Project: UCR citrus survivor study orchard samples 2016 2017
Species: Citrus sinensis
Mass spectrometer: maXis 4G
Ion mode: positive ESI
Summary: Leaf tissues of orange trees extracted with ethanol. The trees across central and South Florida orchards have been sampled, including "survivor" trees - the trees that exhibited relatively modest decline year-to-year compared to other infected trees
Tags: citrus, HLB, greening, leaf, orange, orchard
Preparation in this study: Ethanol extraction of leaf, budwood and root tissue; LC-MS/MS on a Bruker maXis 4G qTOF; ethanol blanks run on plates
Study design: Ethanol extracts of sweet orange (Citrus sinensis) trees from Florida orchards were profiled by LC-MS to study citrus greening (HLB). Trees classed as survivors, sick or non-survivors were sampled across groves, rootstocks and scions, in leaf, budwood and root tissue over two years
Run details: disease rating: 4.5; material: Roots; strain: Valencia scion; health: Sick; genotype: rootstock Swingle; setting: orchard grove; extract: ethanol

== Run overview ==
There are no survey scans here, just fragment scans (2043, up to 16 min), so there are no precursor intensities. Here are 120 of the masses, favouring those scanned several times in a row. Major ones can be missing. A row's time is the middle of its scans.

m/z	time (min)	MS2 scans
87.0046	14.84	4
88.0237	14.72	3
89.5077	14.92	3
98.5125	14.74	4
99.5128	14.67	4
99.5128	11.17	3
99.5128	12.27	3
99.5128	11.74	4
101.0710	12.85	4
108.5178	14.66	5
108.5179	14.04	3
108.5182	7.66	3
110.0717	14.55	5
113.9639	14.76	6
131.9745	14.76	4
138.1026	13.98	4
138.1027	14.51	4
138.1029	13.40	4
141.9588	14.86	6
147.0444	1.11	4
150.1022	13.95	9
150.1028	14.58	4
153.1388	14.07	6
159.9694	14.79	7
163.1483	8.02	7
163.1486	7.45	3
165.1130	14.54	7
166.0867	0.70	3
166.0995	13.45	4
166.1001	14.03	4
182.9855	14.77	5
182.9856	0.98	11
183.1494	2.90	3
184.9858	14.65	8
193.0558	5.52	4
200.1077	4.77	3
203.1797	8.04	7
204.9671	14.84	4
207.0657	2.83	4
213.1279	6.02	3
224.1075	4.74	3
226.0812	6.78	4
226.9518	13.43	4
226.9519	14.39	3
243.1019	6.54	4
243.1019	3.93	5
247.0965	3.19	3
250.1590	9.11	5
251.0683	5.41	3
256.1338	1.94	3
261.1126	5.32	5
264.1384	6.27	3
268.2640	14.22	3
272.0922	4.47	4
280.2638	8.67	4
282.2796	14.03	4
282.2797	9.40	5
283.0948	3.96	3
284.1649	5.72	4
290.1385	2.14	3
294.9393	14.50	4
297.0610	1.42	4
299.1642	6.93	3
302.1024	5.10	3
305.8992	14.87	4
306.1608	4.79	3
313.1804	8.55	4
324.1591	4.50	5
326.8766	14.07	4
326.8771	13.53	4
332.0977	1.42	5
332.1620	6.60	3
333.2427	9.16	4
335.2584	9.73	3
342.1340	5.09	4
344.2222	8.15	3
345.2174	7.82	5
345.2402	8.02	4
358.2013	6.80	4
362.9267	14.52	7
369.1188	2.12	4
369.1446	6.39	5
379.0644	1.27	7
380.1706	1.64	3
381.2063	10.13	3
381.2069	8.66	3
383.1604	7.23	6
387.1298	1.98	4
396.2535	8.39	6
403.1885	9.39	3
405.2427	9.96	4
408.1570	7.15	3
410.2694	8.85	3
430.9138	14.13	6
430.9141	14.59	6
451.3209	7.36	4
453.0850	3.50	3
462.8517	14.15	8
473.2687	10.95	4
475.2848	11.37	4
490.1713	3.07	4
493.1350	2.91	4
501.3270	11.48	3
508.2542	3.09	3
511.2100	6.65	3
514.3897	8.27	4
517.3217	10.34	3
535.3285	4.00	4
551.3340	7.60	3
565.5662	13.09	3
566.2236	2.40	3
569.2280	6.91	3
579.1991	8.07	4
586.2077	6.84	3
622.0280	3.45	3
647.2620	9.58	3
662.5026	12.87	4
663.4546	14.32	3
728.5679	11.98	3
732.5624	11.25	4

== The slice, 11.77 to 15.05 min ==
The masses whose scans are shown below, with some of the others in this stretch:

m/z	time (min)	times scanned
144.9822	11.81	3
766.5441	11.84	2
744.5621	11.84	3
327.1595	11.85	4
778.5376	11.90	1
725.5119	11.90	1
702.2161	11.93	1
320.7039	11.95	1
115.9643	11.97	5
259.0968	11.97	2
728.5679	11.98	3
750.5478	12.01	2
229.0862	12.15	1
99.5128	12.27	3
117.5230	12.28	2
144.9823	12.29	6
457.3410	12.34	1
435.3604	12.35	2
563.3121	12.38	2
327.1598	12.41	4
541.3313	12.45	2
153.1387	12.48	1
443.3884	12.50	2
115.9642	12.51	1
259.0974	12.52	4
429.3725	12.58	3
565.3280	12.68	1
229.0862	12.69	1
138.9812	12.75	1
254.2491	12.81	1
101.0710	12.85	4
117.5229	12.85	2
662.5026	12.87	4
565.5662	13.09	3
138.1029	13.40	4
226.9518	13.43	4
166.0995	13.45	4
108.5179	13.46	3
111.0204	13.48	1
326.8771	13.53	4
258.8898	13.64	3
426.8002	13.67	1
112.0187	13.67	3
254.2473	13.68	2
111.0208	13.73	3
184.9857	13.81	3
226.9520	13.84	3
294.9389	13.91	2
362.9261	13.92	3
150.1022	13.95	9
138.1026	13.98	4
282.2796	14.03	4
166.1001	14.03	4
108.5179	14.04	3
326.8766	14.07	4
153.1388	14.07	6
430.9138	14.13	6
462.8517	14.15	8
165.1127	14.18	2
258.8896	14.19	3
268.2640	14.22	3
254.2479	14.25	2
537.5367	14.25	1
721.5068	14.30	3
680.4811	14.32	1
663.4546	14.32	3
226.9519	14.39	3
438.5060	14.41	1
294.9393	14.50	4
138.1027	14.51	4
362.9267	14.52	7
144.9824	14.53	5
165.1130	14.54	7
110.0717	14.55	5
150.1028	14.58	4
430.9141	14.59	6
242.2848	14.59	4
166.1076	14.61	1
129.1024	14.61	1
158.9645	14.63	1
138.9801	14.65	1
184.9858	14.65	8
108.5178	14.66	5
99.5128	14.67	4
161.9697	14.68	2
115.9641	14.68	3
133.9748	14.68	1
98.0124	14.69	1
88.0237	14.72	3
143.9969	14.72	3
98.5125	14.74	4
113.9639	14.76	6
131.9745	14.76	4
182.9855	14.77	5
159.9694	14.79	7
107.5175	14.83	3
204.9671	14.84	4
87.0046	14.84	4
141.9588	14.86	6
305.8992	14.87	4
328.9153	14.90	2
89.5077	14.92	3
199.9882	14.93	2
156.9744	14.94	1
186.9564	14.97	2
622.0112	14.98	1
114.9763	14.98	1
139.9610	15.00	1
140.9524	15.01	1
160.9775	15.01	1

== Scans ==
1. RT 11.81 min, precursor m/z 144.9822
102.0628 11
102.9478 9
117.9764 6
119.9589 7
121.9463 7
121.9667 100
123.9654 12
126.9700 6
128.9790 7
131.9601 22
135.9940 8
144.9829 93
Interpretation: Likely inorganic or metal-containing ion. Confidence 0.80.

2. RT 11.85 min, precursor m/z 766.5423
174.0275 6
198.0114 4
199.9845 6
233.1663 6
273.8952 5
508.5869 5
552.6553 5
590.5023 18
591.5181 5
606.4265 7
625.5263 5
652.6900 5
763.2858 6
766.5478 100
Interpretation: Best ion formula, uncertain: C41H77NNaO10+. Another ion of the same compound would help confirm this. Confidence 0.81.
Peak formulas, by exact mass:
  m/z 766.5478 C41H77NNaO10+ (precursor)
  m/z 591.5181 C34H71O7+

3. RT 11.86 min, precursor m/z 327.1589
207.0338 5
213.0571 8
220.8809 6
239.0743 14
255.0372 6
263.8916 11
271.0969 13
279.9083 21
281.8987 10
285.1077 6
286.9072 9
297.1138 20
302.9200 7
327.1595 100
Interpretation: Best ion formula, uncertain: C20H23O4+.

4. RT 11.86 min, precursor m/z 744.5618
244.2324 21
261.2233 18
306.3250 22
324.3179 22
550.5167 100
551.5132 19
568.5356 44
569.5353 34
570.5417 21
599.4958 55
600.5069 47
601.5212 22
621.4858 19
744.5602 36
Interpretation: Best ion formula, uncertain: C41H78NO10+. Confidence 0.57.
Peak formulas, by exact mass:
  m/z 744.5602 C41H78NO10+ (precursor)
  m/z 601.5212 C39H69O4+
  m/z 570.5417 C35H72NO4+
  m/z 551.5132 C39H67O+
  m/z 550.5167 C35H68NO3+

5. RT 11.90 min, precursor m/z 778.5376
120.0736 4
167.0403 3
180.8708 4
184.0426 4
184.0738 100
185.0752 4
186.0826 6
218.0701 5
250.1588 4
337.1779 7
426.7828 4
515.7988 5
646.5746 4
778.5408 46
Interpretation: [M+H]+ of PC 36:6, C44H76NO8P (rule-based lipid annotation). Sum composition; the individual chains are not resolved.
Peak formulas, by exact mass:
  m/z 778.5408 C44H77NO8P+ (precursor)
  m/z 250.1588 C18H20N+

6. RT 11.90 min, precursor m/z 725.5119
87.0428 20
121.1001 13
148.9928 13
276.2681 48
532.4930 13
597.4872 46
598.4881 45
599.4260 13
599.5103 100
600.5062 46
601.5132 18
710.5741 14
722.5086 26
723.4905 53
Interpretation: C41H74O8P+; most likely C41H73O8P as [M+H]+. No structure assigned.

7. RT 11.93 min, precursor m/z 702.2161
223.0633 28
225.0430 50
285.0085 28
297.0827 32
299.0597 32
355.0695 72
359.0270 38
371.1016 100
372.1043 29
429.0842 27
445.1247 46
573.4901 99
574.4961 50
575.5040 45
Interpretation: Likely siloxane background ion. A better scan would help confirm this. Confidence 0.93.

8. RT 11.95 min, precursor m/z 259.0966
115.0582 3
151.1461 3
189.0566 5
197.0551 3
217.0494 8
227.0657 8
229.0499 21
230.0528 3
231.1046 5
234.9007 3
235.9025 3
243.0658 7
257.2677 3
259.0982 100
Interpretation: C15H15O4+; most likely C15H14O4 as [M+H]+. No structure assigned.

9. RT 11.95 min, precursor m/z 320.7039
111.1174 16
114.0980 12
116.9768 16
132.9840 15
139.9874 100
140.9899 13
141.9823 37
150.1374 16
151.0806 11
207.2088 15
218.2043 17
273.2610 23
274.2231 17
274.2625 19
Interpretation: Low-mass fragments fit 111.1174 C8H15+. No formula scored well. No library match.

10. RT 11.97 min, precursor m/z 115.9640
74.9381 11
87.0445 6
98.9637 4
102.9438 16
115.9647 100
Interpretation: Likely inorganic or metal-containing ion. A better scan would help confirm this. Confidence 0.77.

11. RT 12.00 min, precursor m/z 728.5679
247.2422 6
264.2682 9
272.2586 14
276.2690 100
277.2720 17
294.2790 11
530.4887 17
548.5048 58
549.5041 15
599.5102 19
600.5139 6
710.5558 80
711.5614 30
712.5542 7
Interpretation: Lipid HexCer 35:2;O3 (C41H77NO9, [M+H]+); chains and positions are not fixed. Confidence 0.96.
Peak formulas, by exact mass:
  m/z 710.5558 C41H76NO8+ (H2O lost)
  m/z 549.5041 C39H65O+
  m/z 548.5048 C35H66NO3+
  m/z 294.2790 C19H36NO+
  m/z 276.2690 C19H34N+
  m/z 272.2586 C16H34NO2+
  m/z 264.2682 C18H34N+
  m/z 247.2422 C18H31+

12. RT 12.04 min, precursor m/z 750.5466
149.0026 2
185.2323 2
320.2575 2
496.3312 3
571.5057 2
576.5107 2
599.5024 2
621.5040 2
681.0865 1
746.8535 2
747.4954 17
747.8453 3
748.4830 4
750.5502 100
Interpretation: Elutes with scan 11, and the two masses fit one molecule, C41H77NO9, as [M+H]+ there and [M+Na]+ here. The ion is then C41H77NNaO9+.

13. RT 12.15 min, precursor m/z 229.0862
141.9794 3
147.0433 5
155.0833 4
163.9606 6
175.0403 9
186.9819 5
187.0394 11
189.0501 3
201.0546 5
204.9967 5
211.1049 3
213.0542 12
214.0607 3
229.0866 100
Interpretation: Composition C14H13O3+; not identified further.

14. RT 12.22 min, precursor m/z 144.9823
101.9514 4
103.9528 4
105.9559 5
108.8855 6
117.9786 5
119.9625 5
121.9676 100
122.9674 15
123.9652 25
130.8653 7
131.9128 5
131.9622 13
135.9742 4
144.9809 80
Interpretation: Likely inorganic or metal-containing ion. Confidence 0.80.

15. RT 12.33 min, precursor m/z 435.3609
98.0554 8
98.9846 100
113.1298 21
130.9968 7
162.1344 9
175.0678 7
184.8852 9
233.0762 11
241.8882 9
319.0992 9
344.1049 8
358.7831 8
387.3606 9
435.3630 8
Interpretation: Composition C24H52O4P+; not identified further. Confidence 0.96. Class: Organic phosphoric acids and derivatives.
Ranked candidates for C24H51O4P [M+H]+:
  Tris(2-ethylhexyl)phosphate, CCCCC(CC)COP(=O)(OCC(CC)CCCC)OCC(CC)CCCC 0.24
  trioctyl phosphate, CCCCCCCCOP(=O)(OCCCCCCCC)OCCCCCCCC 0.03
  not listed 0.73
Peak formulas, by exact mass:
  m/z 435.3630 C24H52O4P+ (precursor)
  m/z 98.9846 H4O4P+

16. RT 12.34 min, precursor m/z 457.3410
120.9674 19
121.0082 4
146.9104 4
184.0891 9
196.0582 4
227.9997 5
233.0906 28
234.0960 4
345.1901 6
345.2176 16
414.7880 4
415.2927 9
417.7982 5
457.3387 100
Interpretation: [M+Na]+ of C24H51O4P; best candidate, uncertain: Tris(2-ethylhexyl)phosphate, CCCCC(CC)COP(=O)(OCC(CC)CCCC)OCC(CC)CCCC.

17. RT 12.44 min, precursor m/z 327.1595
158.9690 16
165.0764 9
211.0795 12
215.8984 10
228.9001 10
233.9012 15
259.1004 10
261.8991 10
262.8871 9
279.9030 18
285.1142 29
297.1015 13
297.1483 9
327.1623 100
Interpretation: Neutral losses: CH2O to 297.1483, C3H6 to 285.1142. No formula scored well. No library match.

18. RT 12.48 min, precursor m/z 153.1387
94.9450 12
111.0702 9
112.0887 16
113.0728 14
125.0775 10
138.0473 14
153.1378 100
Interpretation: Best ion formula, uncertain: C9H17N2+. A better scan would help confirm this.

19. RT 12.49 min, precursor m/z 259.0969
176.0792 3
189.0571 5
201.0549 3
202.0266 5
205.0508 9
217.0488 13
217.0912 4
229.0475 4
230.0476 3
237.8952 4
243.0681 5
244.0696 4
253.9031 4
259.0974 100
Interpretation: Composition C15H15O4+; not identified further.

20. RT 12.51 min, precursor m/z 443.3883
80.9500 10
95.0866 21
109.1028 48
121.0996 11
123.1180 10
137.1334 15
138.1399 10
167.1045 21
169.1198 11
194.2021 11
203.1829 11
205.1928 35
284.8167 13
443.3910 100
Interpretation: Best ion formula, uncertain: C30H51O2+. A better scan would help confirm this.

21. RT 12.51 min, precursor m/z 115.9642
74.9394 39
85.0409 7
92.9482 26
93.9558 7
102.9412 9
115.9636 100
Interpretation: Likely inorganic or metal-containing ion. A better scan would help confirm this. Confidence 0.66.

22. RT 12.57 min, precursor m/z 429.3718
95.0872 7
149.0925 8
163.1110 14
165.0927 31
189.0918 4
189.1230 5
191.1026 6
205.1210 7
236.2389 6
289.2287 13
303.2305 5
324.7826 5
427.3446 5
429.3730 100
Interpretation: Best ion formula, uncertain: C29H49O2+.

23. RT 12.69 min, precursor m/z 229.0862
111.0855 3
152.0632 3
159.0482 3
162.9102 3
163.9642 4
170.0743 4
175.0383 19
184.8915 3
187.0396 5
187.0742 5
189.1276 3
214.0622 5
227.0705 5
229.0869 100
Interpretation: Composition C14H13O3+; not identified further.

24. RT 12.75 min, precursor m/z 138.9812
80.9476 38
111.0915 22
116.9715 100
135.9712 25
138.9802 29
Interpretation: Likely inorganic or metal-containing ion. A better scan would help confirm this. Confidence 0.67.

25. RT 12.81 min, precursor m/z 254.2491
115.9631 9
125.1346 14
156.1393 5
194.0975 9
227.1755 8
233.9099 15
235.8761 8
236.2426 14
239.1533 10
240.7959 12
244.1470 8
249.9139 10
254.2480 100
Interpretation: Best ion formula, uncertain: C16H32NO+. A better scan would help confirm this.

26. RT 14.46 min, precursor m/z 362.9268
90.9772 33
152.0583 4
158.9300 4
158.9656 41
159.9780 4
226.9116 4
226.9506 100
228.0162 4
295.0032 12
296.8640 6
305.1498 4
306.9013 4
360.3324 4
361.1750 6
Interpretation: Likely salt cluster ion. Confidence 0.80.

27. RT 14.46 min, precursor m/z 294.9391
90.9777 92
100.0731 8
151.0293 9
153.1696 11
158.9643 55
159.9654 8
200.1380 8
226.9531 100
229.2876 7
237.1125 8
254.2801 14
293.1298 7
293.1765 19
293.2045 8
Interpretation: Likely salt cluster ion. Confidence 0.80.

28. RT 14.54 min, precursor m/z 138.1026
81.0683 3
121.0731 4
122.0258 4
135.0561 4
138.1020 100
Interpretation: C7H12N3+; most likely C7H11N3 as [M+H]+. No structure assigned.

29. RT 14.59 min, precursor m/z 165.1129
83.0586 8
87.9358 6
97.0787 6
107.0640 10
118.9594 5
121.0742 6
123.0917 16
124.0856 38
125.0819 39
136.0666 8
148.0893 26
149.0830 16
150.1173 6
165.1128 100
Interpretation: Composition C8H13N4+; not identified further. A better scan would help confirm this. Confidence 0.93.
Peak formulas, by exact mass:
  m/z 165.1128 C8H13N4+ (precursor)
  m/z 149.0830 C7H9N4+ (CH4 lost)
  m/z 125.0819 C5H9N4+ (C3H4 lost)
  m/z 124.0856 C6H10N3+ (C2H3N lost)
  m/z 123.0917 C7H11N2+ (CH2N2 lost)

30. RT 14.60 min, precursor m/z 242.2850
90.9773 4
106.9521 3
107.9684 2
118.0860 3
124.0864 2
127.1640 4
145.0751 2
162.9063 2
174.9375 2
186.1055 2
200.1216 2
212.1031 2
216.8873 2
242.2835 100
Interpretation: Composition C16H36N+; not identified further. A better scan would help confirm this.

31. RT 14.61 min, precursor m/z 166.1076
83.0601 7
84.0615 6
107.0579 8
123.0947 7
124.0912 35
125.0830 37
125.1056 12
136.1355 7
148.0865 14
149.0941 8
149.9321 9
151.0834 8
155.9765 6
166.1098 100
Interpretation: Best ion formula, uncertain: C7H12N5+. A better scan would help confirm this.

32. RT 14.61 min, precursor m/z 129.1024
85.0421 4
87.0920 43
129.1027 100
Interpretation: C6H13N2O+; most likely C6H12N2O as [M+H]+. No structure assigned. A better scan would help confirm this. Confidence 0.83.
Peak formulas, by exact mass:
  m/z 129.1027 C6H13N2O+ (precursor)
  m/z 87.0920 C4H11N2+ (C2H2O lost)

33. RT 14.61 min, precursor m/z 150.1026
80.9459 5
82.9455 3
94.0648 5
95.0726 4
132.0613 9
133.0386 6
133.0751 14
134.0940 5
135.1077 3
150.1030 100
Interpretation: Best ion formula, uncertain: C8H12N3+.

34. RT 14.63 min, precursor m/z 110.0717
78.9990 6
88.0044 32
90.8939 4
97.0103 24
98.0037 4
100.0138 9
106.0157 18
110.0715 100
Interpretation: Composition C5H8N3+; not identified further. A better scan would help confirm this.

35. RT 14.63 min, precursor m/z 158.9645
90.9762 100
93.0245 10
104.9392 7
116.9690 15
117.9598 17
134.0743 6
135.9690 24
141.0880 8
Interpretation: Likely salt cluster ion. Confidence 0.80.

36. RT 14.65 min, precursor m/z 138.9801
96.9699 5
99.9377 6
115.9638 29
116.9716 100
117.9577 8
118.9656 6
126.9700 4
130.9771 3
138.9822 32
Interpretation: Likely inorganic or metal-containing ion. Confidence 0.80.

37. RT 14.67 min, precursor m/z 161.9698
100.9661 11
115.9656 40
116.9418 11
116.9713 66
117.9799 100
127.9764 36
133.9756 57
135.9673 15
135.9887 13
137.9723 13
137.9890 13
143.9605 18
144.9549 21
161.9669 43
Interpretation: Likely inorganic or metal-containing ion. Confidence 0.80.

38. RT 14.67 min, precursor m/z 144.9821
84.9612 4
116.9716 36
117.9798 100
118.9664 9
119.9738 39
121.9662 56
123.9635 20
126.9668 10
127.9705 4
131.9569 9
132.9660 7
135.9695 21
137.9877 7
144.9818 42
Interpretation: Likely inorganic or metal-containing ion. Confidence 0.80.

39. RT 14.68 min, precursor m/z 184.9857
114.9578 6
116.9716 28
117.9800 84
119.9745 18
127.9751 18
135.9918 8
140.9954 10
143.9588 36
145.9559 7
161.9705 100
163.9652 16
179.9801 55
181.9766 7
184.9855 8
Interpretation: Likely inorganic or metal-containing ion. Confidence 0.80.

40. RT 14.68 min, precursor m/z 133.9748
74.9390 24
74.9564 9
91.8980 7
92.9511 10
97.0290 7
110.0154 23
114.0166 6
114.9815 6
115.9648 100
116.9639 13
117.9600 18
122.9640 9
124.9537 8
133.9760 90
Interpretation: Likely inorganic or metal-containing ion. Confidence 0.80.

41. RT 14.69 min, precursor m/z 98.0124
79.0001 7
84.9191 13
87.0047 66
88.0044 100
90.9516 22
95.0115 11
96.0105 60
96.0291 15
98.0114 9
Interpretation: Best ion formula, uncertain: C2H3F2O2+. What was isolated is the M+1 isotope of that ion.

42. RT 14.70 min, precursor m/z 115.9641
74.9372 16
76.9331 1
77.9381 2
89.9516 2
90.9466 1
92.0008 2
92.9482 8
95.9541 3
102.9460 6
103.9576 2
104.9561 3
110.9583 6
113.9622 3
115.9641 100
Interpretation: Likely inorganic or metal-containing ion. Confidence 0.80.

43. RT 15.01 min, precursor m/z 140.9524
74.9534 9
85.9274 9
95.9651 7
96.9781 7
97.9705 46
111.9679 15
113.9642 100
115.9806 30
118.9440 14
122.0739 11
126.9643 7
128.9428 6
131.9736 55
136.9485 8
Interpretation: Likely inorganic or metal-containing ion. Confidence 0.80.

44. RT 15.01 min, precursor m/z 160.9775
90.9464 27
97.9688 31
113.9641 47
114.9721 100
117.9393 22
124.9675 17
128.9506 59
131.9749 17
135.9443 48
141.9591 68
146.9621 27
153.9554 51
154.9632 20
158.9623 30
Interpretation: Neutral losses: CH4O to 128.9506, CH2O2 to 114.9721. No formula scored well. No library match.

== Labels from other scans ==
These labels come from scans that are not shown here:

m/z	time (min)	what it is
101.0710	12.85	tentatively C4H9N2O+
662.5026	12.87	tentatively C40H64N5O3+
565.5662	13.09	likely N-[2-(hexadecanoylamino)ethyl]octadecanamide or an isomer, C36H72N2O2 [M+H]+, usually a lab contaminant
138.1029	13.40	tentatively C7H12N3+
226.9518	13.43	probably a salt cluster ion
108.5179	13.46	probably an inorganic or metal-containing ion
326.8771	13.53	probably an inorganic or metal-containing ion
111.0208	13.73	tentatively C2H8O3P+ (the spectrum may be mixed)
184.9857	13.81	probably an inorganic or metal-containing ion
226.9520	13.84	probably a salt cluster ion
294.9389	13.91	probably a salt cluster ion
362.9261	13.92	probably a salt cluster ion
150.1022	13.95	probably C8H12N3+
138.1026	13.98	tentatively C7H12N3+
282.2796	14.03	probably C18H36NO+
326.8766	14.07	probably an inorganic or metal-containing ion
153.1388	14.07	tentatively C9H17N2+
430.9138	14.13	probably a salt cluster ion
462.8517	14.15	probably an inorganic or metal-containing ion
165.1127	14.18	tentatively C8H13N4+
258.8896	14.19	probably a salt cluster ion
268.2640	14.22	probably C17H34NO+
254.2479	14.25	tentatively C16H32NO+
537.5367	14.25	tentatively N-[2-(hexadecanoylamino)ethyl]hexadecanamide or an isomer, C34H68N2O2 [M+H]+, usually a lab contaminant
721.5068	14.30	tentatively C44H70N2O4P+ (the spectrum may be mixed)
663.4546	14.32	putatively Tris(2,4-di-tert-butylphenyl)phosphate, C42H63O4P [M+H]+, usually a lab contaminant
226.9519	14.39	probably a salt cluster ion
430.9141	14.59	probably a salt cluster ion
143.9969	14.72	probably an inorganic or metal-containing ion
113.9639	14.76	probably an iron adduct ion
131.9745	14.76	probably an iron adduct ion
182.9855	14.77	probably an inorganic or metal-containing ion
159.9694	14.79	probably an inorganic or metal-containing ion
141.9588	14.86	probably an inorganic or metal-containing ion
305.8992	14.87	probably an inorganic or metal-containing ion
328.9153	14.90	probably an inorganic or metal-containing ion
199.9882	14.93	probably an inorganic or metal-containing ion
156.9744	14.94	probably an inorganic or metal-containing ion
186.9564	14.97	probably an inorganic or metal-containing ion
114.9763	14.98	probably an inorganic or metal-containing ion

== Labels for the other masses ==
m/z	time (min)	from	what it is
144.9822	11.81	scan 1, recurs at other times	probably an inorganic or metal-containing ion (perhaps background, or a peak's tail)
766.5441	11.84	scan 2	tentatively C41H77NNaO10+
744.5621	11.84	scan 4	tentatively C41H78NO10+
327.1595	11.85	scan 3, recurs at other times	tentatively C20H23O4+ (perhaps background, or a peak's tail)
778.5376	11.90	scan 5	PC 36:6, C44H76NO8P [M+H]+
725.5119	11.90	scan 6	probably C41H73O8P [M+H]+
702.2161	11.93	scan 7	probably a siloxane background ion
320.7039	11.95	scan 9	unknown
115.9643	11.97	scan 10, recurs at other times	probably an inorganic or metal-containing ion (perhaps background, or a peak's tail)
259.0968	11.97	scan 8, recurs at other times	probably C15H14O4 [M+H]+ (perhaps background, or a peak's tail)
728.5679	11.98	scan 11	HexCer 35:2;O3, C41H77NO9 [M+H]+
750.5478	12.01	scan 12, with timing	probably [M+Na]+ of the molecule that gives 728.5679 (HexCer 35:2;O3)
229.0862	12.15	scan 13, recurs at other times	probably C14H13O3+ (perhaps background, or a peak's tail)
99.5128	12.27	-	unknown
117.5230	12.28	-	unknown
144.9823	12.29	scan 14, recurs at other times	probably an inorganic or metal-containing ion (perhaps background, or a peak's tail)
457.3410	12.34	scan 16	tentatively Tris(2-ethylhexyl)phosphate, C24H51O4P [M+Na]+, usually a lab contaminant
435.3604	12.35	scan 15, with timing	probably [M+H]+ of the molecule that gives 457.3410 (tentatively Tris(2-ethylhexyl)phosphate), usually a lab contaminant
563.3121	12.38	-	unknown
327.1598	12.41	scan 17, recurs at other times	unknown (perhaps background, or a peak's tail)
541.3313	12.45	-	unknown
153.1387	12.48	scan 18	tentatively C9H17N2+
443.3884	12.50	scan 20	tentatively C30H51O2+
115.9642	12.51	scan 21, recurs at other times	probably an inorganic or metal-containing ion (perhaps background, or a peak's tail)
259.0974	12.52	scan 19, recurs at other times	probably C15H15O4+ (perhaps background, or a peak's tail)
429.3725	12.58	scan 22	tentatively C29H49O2+
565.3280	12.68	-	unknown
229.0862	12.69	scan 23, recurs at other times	probably C14H13O3+ (perhaps background, or a peak's tail)
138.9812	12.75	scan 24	probably an inorganic or metal-containing ion
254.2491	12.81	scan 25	tentatively C16H32NO+
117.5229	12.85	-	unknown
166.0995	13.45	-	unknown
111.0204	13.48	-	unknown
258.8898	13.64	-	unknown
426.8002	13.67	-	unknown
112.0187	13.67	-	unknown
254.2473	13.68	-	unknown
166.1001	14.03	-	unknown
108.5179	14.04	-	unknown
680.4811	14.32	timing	probably [M+NH4]+ of the molecule that gives 663.4546 (putatively Tris(2,4-di-tert-butylphenyl)phosphate), usually a lab contaminant
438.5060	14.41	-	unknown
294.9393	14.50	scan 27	probably a salt cluster ion
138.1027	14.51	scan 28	probably C7H11N3 [M+H]+
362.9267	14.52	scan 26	probably a salt cluster ion
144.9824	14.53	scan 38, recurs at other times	probably an inorganic or metal-containing ion (perhaps background, or a peak's tail)
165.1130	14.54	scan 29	probably C8H13N4+
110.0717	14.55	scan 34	probably C5H8N3+
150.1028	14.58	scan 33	tentatively C8H12N3+
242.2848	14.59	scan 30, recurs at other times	probably C16H36N+ (perhaps background, or a peak's tail)
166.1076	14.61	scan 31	tentatively C7H12N5+
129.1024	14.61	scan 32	probably C6H12N2O [M+H]+
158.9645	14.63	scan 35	probably a salt cluster ion
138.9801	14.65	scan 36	probably an inorganic or metal-containing ion
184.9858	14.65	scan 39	probably an inorganic or metal-containing ion
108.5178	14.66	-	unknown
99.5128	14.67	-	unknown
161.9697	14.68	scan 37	probably an inorganic or metal-containing ion
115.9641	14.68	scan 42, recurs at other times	probably an inorganic or metal-containing ion (perhaps background, or a peak's tail)
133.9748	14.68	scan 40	probably an inorganic or metal-containing ion
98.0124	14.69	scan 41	perhaps an isotope peak of C2H3F2O2+
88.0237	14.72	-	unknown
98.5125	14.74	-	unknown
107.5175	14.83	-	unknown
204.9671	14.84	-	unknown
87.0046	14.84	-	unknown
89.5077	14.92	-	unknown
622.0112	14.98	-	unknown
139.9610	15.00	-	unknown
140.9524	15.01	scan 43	probably an inorganic or metal-containing ion
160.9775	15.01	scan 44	unknown

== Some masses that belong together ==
- At 11.98 min, 2 masses probably come from one molecule, HexCer 35:2;O3 (C41H77NO9): 728.5679 [M+H]+ and 750.5478 [M+Na]+.
- At 12.34 min, 2 masses probably come from one molecule, tentatively Tris(2-ethylhexyl)phosphate (C24H51O4P), usually a lab contaminant: 457.3410 [M+Na]+ and 435.3604 [M+H]+.
- At 14.32 min, 2 masses probably come from one molecule, putatively Tris(2,4-di-tert-butylphenyl)phosphate (C42H63O4P), usually a lab contaminant: 663.4546 [M+H]+ and 680.4811 [M+NH4]+.